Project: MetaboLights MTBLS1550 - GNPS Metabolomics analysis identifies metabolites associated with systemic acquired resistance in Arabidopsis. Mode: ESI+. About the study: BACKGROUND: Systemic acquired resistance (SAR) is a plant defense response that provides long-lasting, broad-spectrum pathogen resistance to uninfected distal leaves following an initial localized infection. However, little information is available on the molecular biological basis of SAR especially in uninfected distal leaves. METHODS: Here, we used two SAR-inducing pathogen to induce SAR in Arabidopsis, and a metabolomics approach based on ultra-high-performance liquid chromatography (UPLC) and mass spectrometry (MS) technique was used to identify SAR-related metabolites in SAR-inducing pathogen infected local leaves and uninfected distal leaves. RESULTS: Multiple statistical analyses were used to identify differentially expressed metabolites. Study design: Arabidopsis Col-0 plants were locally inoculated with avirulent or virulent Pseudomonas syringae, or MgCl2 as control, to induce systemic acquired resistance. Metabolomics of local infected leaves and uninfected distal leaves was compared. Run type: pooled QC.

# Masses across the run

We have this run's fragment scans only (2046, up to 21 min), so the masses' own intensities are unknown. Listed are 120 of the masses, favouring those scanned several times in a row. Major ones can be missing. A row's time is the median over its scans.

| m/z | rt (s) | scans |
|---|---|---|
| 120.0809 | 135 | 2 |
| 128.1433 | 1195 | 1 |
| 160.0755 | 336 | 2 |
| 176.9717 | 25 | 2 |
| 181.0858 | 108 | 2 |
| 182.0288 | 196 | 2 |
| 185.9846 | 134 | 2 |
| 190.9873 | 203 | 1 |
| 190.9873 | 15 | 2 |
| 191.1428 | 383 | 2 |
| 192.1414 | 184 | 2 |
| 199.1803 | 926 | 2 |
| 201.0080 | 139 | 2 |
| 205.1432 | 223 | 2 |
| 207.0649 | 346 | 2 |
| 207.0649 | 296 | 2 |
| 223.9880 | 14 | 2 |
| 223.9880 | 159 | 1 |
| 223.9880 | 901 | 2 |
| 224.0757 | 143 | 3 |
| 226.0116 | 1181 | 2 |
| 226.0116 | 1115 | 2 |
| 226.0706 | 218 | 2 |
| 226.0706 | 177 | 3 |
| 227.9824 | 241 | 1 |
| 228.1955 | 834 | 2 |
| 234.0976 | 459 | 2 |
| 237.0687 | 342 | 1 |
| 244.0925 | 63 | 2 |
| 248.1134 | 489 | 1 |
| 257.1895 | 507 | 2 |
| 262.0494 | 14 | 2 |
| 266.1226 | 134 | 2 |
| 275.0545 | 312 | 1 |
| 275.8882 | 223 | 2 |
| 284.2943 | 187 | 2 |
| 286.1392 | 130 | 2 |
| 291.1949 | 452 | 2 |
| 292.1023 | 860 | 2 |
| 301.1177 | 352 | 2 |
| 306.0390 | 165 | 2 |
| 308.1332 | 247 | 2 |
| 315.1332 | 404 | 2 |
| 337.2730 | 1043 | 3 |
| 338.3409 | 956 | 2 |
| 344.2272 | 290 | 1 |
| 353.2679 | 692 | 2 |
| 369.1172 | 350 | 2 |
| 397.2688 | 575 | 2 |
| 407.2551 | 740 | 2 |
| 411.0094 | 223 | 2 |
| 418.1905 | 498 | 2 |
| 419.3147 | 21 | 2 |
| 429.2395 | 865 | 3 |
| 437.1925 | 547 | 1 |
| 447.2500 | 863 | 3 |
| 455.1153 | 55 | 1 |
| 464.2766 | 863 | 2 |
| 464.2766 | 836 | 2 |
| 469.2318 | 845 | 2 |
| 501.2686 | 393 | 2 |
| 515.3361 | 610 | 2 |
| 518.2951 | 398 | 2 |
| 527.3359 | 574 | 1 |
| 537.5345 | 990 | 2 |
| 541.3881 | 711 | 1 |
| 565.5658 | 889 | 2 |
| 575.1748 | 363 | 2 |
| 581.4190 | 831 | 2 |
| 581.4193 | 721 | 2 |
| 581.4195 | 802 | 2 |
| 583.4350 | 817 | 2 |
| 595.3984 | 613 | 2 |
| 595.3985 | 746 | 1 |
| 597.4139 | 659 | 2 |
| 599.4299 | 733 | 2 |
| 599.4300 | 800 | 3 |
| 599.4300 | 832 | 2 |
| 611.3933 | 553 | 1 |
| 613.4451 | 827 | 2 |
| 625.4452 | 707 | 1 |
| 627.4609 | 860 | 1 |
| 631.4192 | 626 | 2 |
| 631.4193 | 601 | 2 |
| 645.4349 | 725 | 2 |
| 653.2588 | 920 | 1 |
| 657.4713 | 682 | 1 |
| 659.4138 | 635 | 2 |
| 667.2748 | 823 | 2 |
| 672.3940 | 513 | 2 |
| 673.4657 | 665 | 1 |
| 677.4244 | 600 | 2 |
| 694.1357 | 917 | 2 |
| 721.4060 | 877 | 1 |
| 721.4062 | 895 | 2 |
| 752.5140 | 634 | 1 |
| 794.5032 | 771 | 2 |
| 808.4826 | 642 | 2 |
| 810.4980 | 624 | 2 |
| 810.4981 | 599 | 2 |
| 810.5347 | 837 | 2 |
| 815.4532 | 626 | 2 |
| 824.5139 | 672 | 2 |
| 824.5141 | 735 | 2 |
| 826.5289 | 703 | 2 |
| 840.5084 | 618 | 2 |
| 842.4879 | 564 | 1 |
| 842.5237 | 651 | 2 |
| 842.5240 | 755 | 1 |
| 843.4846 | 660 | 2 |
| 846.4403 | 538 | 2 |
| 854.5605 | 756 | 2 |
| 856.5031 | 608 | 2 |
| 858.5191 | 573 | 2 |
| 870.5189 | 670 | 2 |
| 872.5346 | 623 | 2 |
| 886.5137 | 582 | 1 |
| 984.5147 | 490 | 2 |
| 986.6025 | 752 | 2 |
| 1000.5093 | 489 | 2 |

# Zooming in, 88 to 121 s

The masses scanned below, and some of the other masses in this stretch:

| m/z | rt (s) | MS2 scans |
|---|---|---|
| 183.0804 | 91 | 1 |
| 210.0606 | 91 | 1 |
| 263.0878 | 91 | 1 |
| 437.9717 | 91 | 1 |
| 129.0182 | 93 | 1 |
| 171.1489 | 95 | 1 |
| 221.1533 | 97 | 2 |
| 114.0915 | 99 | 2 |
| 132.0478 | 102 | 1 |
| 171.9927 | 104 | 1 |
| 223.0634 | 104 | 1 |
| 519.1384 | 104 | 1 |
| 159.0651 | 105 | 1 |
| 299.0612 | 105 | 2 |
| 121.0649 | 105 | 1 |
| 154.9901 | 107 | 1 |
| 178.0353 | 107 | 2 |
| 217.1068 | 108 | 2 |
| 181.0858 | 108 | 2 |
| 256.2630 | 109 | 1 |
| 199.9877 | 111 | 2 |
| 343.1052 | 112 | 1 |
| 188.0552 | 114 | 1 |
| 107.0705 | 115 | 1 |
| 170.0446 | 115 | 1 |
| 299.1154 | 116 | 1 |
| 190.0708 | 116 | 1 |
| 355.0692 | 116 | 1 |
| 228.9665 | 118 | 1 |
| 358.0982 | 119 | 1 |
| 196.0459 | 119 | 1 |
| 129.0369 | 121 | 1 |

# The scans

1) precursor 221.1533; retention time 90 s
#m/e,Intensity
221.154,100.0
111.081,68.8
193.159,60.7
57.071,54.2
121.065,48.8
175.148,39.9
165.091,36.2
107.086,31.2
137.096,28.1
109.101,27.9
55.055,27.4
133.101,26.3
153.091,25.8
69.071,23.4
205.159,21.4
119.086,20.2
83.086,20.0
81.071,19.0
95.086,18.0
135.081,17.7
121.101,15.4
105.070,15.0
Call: The ion is C14H21O2+.
Annotated peaks: 55.055 = C4H7+ | 57.071 = C4H9+ | 69.071 = C5H9+ | 81.071 = C6H9+ | 83.086 = C6H11+ | 95.086 = C7H11+ | 105.070 = C8H9+ | 107.086 = C8H11+ | 109.101 = C8H13+ | 111.081 = C7H11O+ | 119.086 = C9H11+ | 121.065 = C8H9O+ | 121.101 = C9H13+ | 133.101 = C10H13+ (loss of C4H8O2) | 135.081 = C9H11O+ (loss of C5H10O) | 137.096 = C9H13O+ (loss of C5H8O) | 153.091 = C9H13O2+ (loss of C5H8) | 165.091 = C10H13O2+ (loss of C4H8) | 175.148 = C13H19+ (loss of CH2O2) | 193.159 = C13H21O+ (loss of CO) | 221.154 = C14H21O2+ (precursor)

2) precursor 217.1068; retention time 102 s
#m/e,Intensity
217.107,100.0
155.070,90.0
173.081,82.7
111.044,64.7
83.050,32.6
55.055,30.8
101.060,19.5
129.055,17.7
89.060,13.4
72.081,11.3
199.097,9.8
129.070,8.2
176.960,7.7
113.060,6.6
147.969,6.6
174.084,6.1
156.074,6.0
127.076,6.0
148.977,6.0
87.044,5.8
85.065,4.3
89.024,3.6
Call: The ion is C10H17O5+.
Annotated peaks: 55.055 = C4H7+ | 83.050 = C5H7O+ | 85.065 = C5H9O+ | 87.044 = C4H7O2+ | 89.060 = C4H9O2+ | 101.060 = C5H9O2+ | 111.044 = C6H7O2+ | 113.060 = C6H9O2+ | 127.076 = C7H11O2+ (loss of C3H6O3) | 129.055 = C6H9O3+ (loss of C4H8O2) | 155.070 = C8H11O3+ (loss of C2H6O2) | 173.081 = C8H13O4+ (loss of C2H4O) | 199.097 = C10H15O4+ (loss of H2O) | 217.107 = C10H17O5+ (precursor)

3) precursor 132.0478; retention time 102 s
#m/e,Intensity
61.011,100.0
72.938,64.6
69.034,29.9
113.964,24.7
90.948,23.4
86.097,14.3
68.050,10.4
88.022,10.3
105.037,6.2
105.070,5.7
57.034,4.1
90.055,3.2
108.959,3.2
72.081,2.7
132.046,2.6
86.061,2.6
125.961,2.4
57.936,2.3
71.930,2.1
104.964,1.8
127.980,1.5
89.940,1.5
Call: Tentative composition C5H10NOS+. The call may need more than this one scan.
Chance of each structure: Methionine, CSCCC(N)C(=O)O as [M+H-H2O]+ 26% | N-(2-sulfanylethyl)prop-2-enamide, C=CC(=O)NCCS as [M+H]+ 3% | something else 71%
Annotated peaks: 57.034 = C3H5O+ (loss of C2H5NS) | 61.011 = C2H5S+ (loss of C3H5NO) | 68.050 = C4H6N+ (loss of CH4OS) | 69.034 = C4H5O+ (loss of CH5NS) | 88.022 = C3H6NS+ (loss of C2H4O) | 105.037 = C4H9OS+ (loss of HCN)

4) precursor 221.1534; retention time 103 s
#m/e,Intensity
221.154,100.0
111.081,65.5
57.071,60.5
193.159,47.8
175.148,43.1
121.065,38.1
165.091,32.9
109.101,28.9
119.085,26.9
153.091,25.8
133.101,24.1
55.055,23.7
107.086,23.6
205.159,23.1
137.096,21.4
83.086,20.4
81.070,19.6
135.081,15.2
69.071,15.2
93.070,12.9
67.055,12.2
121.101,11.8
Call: The ion is C14H21O2+.
Annotated peaks: 55.055 = C4H7+ | 57.071 = C4H9+ | 67.055 = C5H7+ | 69.071 = C5H9+ | 81.070 = C6H9+ | 83.086 = C6H11+ | 93.070 = C7H9+ | 107.086 = C8H11+ | 109.101 = C8H13+ | 111.081 = C7H11O+ | 119.085 = C9H11+ | 121.065 = C8H9O+ | 121.101 = C9H13+ | 133.101 = C10H13+ (loss of C4H8O2) | 135.081 = C9H11O+ (loss of C5H10O) | 137.096 = C9H13O+ (loss of C5H8O) | 153.091 = C9H13O2+ (loss of C5H8) | 165.091 = C10H13O2+ (loss of C4H8) | 175.148 = C13H19+ (loss of CH2O2) | 193.159 = C13H21O+ (loss of CO) | 221.154 = C14H21O2+ (precursor)

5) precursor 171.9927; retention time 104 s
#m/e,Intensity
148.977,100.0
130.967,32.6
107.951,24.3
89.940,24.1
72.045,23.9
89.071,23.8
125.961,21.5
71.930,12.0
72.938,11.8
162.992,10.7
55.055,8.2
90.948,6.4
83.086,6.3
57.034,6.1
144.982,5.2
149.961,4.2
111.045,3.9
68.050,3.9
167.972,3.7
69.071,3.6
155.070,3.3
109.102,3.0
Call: Reads as inorganic or metal-containing ion.

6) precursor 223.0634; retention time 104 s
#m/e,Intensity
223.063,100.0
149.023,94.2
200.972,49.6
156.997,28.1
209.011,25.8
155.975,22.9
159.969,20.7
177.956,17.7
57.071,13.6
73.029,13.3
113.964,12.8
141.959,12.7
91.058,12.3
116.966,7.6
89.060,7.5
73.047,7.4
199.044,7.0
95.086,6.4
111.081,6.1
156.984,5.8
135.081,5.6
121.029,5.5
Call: Small ions: 135.081 C9H11O+, 111.081 C7H11O+, 95.086 C7H11+, 73.029 C3H5O2+. No confident formula. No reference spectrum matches.

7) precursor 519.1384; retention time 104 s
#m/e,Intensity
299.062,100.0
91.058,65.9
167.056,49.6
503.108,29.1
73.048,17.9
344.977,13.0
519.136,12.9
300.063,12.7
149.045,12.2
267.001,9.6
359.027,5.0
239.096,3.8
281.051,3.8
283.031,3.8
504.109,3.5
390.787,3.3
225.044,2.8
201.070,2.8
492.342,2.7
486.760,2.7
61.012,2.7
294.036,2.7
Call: Reads as siloxane background ion.

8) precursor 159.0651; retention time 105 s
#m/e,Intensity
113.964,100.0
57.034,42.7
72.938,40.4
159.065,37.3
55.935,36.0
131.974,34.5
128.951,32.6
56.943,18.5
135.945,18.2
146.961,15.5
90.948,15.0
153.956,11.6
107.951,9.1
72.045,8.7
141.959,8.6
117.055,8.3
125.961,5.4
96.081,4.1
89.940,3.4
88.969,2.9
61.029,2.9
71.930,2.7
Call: The ion is C7H11O4+. Possibly formed in the source. Much of the strong signal is not assigned to this ion.

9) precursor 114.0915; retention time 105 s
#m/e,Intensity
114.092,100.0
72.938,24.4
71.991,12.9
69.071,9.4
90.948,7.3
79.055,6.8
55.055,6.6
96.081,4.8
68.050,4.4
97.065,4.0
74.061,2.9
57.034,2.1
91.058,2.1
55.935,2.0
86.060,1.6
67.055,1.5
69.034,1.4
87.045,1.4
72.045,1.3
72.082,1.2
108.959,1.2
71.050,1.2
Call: The ion is C6H12NO+.

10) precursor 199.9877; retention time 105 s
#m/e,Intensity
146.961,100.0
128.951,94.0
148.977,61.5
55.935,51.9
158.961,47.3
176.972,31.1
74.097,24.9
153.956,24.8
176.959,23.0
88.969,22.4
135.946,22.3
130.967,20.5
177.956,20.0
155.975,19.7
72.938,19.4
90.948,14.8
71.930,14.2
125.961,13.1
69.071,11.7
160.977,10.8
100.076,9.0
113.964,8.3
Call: Reads as inorganic or metal-containing ion.

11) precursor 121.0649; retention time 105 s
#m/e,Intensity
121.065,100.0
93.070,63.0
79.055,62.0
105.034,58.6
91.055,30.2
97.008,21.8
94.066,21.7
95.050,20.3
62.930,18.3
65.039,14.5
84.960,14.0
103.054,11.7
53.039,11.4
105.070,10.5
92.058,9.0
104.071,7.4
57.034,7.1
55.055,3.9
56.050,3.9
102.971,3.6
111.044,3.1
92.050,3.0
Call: The ion is C8H9O+.
Annotated peaks: 53.039 = C4H5+ (loss of C4H4O) | 55.055 = C4H7+ (loss of C4H2O) | 57.034 = C3H5O+ (loss of C5H4) | 65.039 = C5H5+ (loss of C3H4O) | 79.055 = C6H7+ (loss of C2H2O) | 91.055 = C7H7+ (loss of CH2O) | 93.070 = C7H9+ (loss of CO) | 95.050 = C6H7O+ (loss of C2H2) | 103.054 = C8H7+ (loss of H2O) | 105.034 = C7H5O+ (loss of CH4) | 121.065 = C8H9O+ (precursor)

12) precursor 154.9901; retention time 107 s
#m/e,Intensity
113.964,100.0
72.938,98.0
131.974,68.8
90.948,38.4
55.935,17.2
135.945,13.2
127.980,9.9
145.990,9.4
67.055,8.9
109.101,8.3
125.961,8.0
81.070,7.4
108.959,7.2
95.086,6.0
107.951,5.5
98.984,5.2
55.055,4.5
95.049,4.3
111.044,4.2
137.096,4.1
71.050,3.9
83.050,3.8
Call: Reads as inorganic or metal-containing ion.

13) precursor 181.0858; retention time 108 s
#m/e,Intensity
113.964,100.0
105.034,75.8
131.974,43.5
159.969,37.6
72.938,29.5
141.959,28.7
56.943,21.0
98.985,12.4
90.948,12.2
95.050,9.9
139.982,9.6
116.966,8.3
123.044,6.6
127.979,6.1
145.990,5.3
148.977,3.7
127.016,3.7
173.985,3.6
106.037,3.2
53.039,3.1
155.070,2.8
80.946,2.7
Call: Tentative composition C10H13O3+. The call may need more than this one scan. Much of the strong signal is not assigned to this ion.

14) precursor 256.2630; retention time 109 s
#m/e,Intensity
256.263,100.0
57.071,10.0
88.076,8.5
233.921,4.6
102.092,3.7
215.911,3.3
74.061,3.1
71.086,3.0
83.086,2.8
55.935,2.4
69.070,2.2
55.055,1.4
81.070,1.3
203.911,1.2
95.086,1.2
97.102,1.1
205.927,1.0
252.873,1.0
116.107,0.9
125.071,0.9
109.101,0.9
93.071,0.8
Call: Likely Palmitamide, CCCCCCCCCCCCCCCC(N)=O or a close isomer (C16H33NO, [M+H]+).
Chance of each structure for C16H33NO [M+H]+: Palmitamide, CCCCCCCCCCCCCCCC(N)=O 41% | something else 59%
Annotated peaks: 55.055 = C4H7+ | 57.071 = C4H9+ | 69.070 = C5H9+ | 71.086 = C5H11+ | 74.061 = C3H8NO+ | 81.070 = C6H9+ | 83.086 = C6H11+ | 88.076 = C4H10NO+ | 93.071 = C7H9+ | 95.086 = C7H11+ | 97.102 = C7H13+ | 102.092 = C5H12NO+ | 109.101 = C8H13+ | 116.107 = C6H14NO+ | 256.263 = C16H34NO+ (precursor)

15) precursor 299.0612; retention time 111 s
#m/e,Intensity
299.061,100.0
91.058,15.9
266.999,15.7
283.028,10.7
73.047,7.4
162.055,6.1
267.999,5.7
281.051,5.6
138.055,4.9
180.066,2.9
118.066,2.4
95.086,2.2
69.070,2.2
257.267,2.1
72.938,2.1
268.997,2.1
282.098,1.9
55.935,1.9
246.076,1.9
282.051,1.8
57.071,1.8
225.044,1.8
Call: Likely iron adduct ion: FeC9H23O5S+.

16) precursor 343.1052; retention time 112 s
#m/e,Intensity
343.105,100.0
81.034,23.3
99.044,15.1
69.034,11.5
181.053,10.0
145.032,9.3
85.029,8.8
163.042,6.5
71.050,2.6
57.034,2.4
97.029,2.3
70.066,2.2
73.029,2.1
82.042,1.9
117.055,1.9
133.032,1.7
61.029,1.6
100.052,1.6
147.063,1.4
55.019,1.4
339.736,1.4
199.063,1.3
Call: Losses from the precursor: C6H10O5 to 181.053, C6H12O6 to 163.042. Small ions: 117.055 C5H9O3+, 99.044 C5H7O2+, 97.029 C5H5O2+, 85.029 C4H5O2+, 81.034 C5H5O+, 73.029 C3H5O2+, 71.050 C4H7O+, 70.066 C4H8N+. No confident formula. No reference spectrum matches.

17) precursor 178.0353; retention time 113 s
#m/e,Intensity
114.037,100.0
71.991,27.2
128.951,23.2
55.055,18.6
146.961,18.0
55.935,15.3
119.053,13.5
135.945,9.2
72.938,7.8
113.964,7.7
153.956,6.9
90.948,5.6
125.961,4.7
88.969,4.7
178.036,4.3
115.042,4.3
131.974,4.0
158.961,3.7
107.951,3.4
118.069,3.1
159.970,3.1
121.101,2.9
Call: [M+H]+ of C6H11NOS2, probably sulforaphane, C[S+]([O-])CCCCN=C=S.
Chance of each structure for C6H11NOS2 [M+H]+: sulforaphane, C[S+]([O-])CCCCN=C=S 75% | something else 25%
Annotated peaks: 55.055 = C4H7+ | 71.991 = C2H2NS+ | 114.037 = C5H8NS+ (piece *CCCCN=C=S) | 119.053 = C5H11OS+ (piece *CCCC[S+](C)[O-]) | 178.036 = C6H12NOS2+ (precursor)

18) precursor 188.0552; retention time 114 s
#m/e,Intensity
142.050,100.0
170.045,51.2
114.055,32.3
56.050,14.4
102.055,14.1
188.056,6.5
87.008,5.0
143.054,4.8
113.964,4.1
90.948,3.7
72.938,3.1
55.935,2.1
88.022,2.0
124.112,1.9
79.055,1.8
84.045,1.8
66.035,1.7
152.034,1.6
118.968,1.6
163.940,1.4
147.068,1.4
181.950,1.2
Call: The ion is C7H10NO5+. Class: Carboxylic acids and derivatives.
Annotated peaks: 56.050 = C3H6N+ | 87.008 = C3H3O3+ | 102.055 = C4H8NO2+ (loss of C3H2O3) | 114.055 = C5H8NO2+ (loss of C2H2O3) | 142.050 = C6H8NO3+ (loss of CH2O2) | 170.045 = C7H8NO4+ (loss of H2O) | 188.056 = C7H10NO5+ (precursor)

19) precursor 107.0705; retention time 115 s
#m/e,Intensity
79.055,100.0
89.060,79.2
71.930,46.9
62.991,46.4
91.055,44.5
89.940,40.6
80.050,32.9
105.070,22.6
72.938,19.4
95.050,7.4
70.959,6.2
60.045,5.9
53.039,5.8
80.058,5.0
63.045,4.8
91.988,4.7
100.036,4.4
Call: The ion is C4H11O3+. Much of the strong signal is not assigned to this ion.

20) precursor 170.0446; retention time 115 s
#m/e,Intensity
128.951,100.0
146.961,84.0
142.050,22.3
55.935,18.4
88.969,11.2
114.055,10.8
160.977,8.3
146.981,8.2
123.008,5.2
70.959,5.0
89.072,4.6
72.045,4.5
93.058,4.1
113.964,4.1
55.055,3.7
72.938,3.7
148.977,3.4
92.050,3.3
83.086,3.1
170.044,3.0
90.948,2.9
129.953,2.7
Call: The ion is C7H8NO4+. Much of the strong signal is not assigned to this ion.

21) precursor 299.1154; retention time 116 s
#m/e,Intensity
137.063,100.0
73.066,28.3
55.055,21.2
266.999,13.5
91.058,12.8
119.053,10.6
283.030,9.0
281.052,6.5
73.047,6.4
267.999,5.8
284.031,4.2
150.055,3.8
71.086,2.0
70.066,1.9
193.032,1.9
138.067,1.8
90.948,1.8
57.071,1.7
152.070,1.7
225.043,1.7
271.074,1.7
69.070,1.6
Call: C11H23O7S+; most likely C11H22O7S as [M+H]+. No structure assigned.
Annotated peaks: 55.055 = C4H7+ | 73.066 = C4H9O+ | 91.058 = C4H11S+ | 119.053 = C5H11OS+ | 137.063 = C5H13O2S+

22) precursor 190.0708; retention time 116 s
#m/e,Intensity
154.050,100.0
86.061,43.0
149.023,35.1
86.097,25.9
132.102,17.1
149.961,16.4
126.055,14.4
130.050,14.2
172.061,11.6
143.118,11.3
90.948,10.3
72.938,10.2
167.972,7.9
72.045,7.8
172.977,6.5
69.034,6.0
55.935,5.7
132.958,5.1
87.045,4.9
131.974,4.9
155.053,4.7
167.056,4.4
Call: C7H12NO5+; most likely C7H11NO5 as [M+H]+. No structure assigned.
Annotated peaks: 69.034 = C4H5O+ | 72.045 = C3H6NO+ | 86.061 = C4H8NO+ | 87.045 = C4H7O2+ | 126.055 = C6H8NO2+ (loss of CH2O2 + H2O) | 130.050 = C5H8NO3+ (loss of C2H4O2) | 154.050 = C7H8NO3+ (loss of 2 H2O) | 172.061 = C7H10NO4+ (loss of H2O)

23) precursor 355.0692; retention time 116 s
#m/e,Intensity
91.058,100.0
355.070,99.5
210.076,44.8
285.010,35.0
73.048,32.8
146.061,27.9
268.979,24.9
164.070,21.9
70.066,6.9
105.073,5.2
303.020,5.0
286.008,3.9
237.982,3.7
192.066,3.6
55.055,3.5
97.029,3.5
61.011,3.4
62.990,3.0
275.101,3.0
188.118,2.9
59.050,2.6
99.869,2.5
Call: Reads as siloxane background ion.

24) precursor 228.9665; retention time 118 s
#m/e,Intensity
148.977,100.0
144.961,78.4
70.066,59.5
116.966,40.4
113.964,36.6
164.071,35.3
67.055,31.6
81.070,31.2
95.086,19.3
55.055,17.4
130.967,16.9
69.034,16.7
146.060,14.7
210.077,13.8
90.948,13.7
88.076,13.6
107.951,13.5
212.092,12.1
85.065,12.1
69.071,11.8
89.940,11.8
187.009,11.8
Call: Likely iron adduct ion: FeC6H7NO5+.

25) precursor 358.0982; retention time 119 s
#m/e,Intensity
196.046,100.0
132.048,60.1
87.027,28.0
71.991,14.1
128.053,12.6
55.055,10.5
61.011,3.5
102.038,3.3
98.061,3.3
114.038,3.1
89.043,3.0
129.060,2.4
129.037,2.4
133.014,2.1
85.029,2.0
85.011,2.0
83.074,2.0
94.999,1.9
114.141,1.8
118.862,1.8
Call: C12H24NO7S2+; most likely C12H23NO7S2 as [M+H]+. No structure assigned. Class: Organooxygen compounds.
Chance of each structure for C12H23NO7S2 [M+H]+: CS(=O)CCCCC(=NO)SC1OC(CO)C(O)C(O)C1O 10% | something else 90%
Annotated peaks: 55.055 = C4H7+ | 71.991 = C2H2NS+ | 87.027 = C4H7S+ | 128.053 = C6H10NS+ | 132.048 = C5H10NOS+ | 196.046 = C6H14NO2S2+

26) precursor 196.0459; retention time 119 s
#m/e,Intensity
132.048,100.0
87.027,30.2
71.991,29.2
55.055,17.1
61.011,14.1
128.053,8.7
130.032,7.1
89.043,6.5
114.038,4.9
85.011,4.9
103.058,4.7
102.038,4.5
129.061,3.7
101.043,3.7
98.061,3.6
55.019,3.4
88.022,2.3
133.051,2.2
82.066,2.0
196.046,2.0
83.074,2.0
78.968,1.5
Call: C6H14NO2S2+; most likely C6H13NO2S2 as [M+H]+. No structure assigned.
Annotated peaks: 55.055 = C4H7+ | 61.011 = C2H5S+ | 71.991 = C2H2NS+ | 85.011 = C4H5S+ | 87.027 = C4H7S+ | 89.043 = C4H9S+ | 102.038 = C4H8NS+ (loss of C2H6O2S) | 103.058 = C5H11S+ (loss of CH3NO2S) | 114.038 = C5H8NS+ | 128.053 = C6H10NS+ | 130.032 = C5H8NOS+ | 132.048 = C5H10NOS+ (loss of CH4OS) | 196.046 = C6H14NO2S2+ (precursor)

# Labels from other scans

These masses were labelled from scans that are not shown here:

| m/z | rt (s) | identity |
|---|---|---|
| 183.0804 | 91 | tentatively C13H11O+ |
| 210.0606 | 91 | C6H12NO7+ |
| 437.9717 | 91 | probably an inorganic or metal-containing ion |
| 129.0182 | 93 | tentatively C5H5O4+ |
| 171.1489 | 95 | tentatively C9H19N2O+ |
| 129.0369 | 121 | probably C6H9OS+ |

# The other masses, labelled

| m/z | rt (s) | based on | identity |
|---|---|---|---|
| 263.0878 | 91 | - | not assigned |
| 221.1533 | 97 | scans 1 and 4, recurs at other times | C14H21O2+ (perhaps background, or a peak's tail) |
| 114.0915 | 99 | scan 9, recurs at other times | probably C6H12NO+ (perhaps background, or a peak's tail) |
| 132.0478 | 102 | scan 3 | tentatively C5H10NOS+ |
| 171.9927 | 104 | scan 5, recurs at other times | probably an inorganic or metal-containing ion (perhaps background, or a peak's tail) |
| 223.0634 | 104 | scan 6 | not assigned |
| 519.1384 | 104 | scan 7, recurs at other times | probably a siloxane background ion (perhaps background, or a peak's tail) |
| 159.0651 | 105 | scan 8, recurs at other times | probably C7H11O4+ (the spectrum may be mixed) (perhaps background, or a peak's tail) |
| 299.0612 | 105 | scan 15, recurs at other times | probably an iron adduct ion (perhaps background, or a peak's tail) |
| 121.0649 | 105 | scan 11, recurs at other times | C8H9O+ (perhaps background, or a peak's tail) |
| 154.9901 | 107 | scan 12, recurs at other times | probably an inorganic or metal-containing ion (perhaps background, or a peak's tail) |
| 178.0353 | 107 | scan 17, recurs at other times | likely sulforaphane, C6H11NOS2 [M+H]+ (perhaps background, or a peak's tail) |
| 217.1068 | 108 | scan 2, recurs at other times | C10H17O5+ (perhaps background, or a peak's tail) |
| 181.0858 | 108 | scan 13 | tentatively C10H13O3+ (the spectrum may be mixed) |
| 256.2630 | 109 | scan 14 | likely Palmitamide or an isomer, C16H33NO [M+H]+, usually a lab contaminant |
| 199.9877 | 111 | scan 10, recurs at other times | probably an inorganic or metal-containing ion (perhaps background, or a peak's tail) |
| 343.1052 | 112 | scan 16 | not assigned |
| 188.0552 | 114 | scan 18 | C7H10NO5+ |
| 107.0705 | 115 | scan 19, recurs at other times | probably C4H11O3+ (the spectrum may be mixed) (perhaps background, or a peak's tail) |
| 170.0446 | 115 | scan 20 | probably C7H8NO4+ (the spectrum may be mixed) |
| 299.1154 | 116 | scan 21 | probably C11H22O7S [M+H]+ |
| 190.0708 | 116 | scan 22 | probably C7H11NO5 [M+H]+ |
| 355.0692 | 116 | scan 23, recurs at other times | probably a siloxane background ion (perhaps background, or a peak's tail) |
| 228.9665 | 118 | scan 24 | probably an iron adduct ion |
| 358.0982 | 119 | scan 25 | probably C12H23NO7S2 [M+H]+ |
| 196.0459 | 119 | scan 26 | probably C6H13NO2S2 [M+H]+ |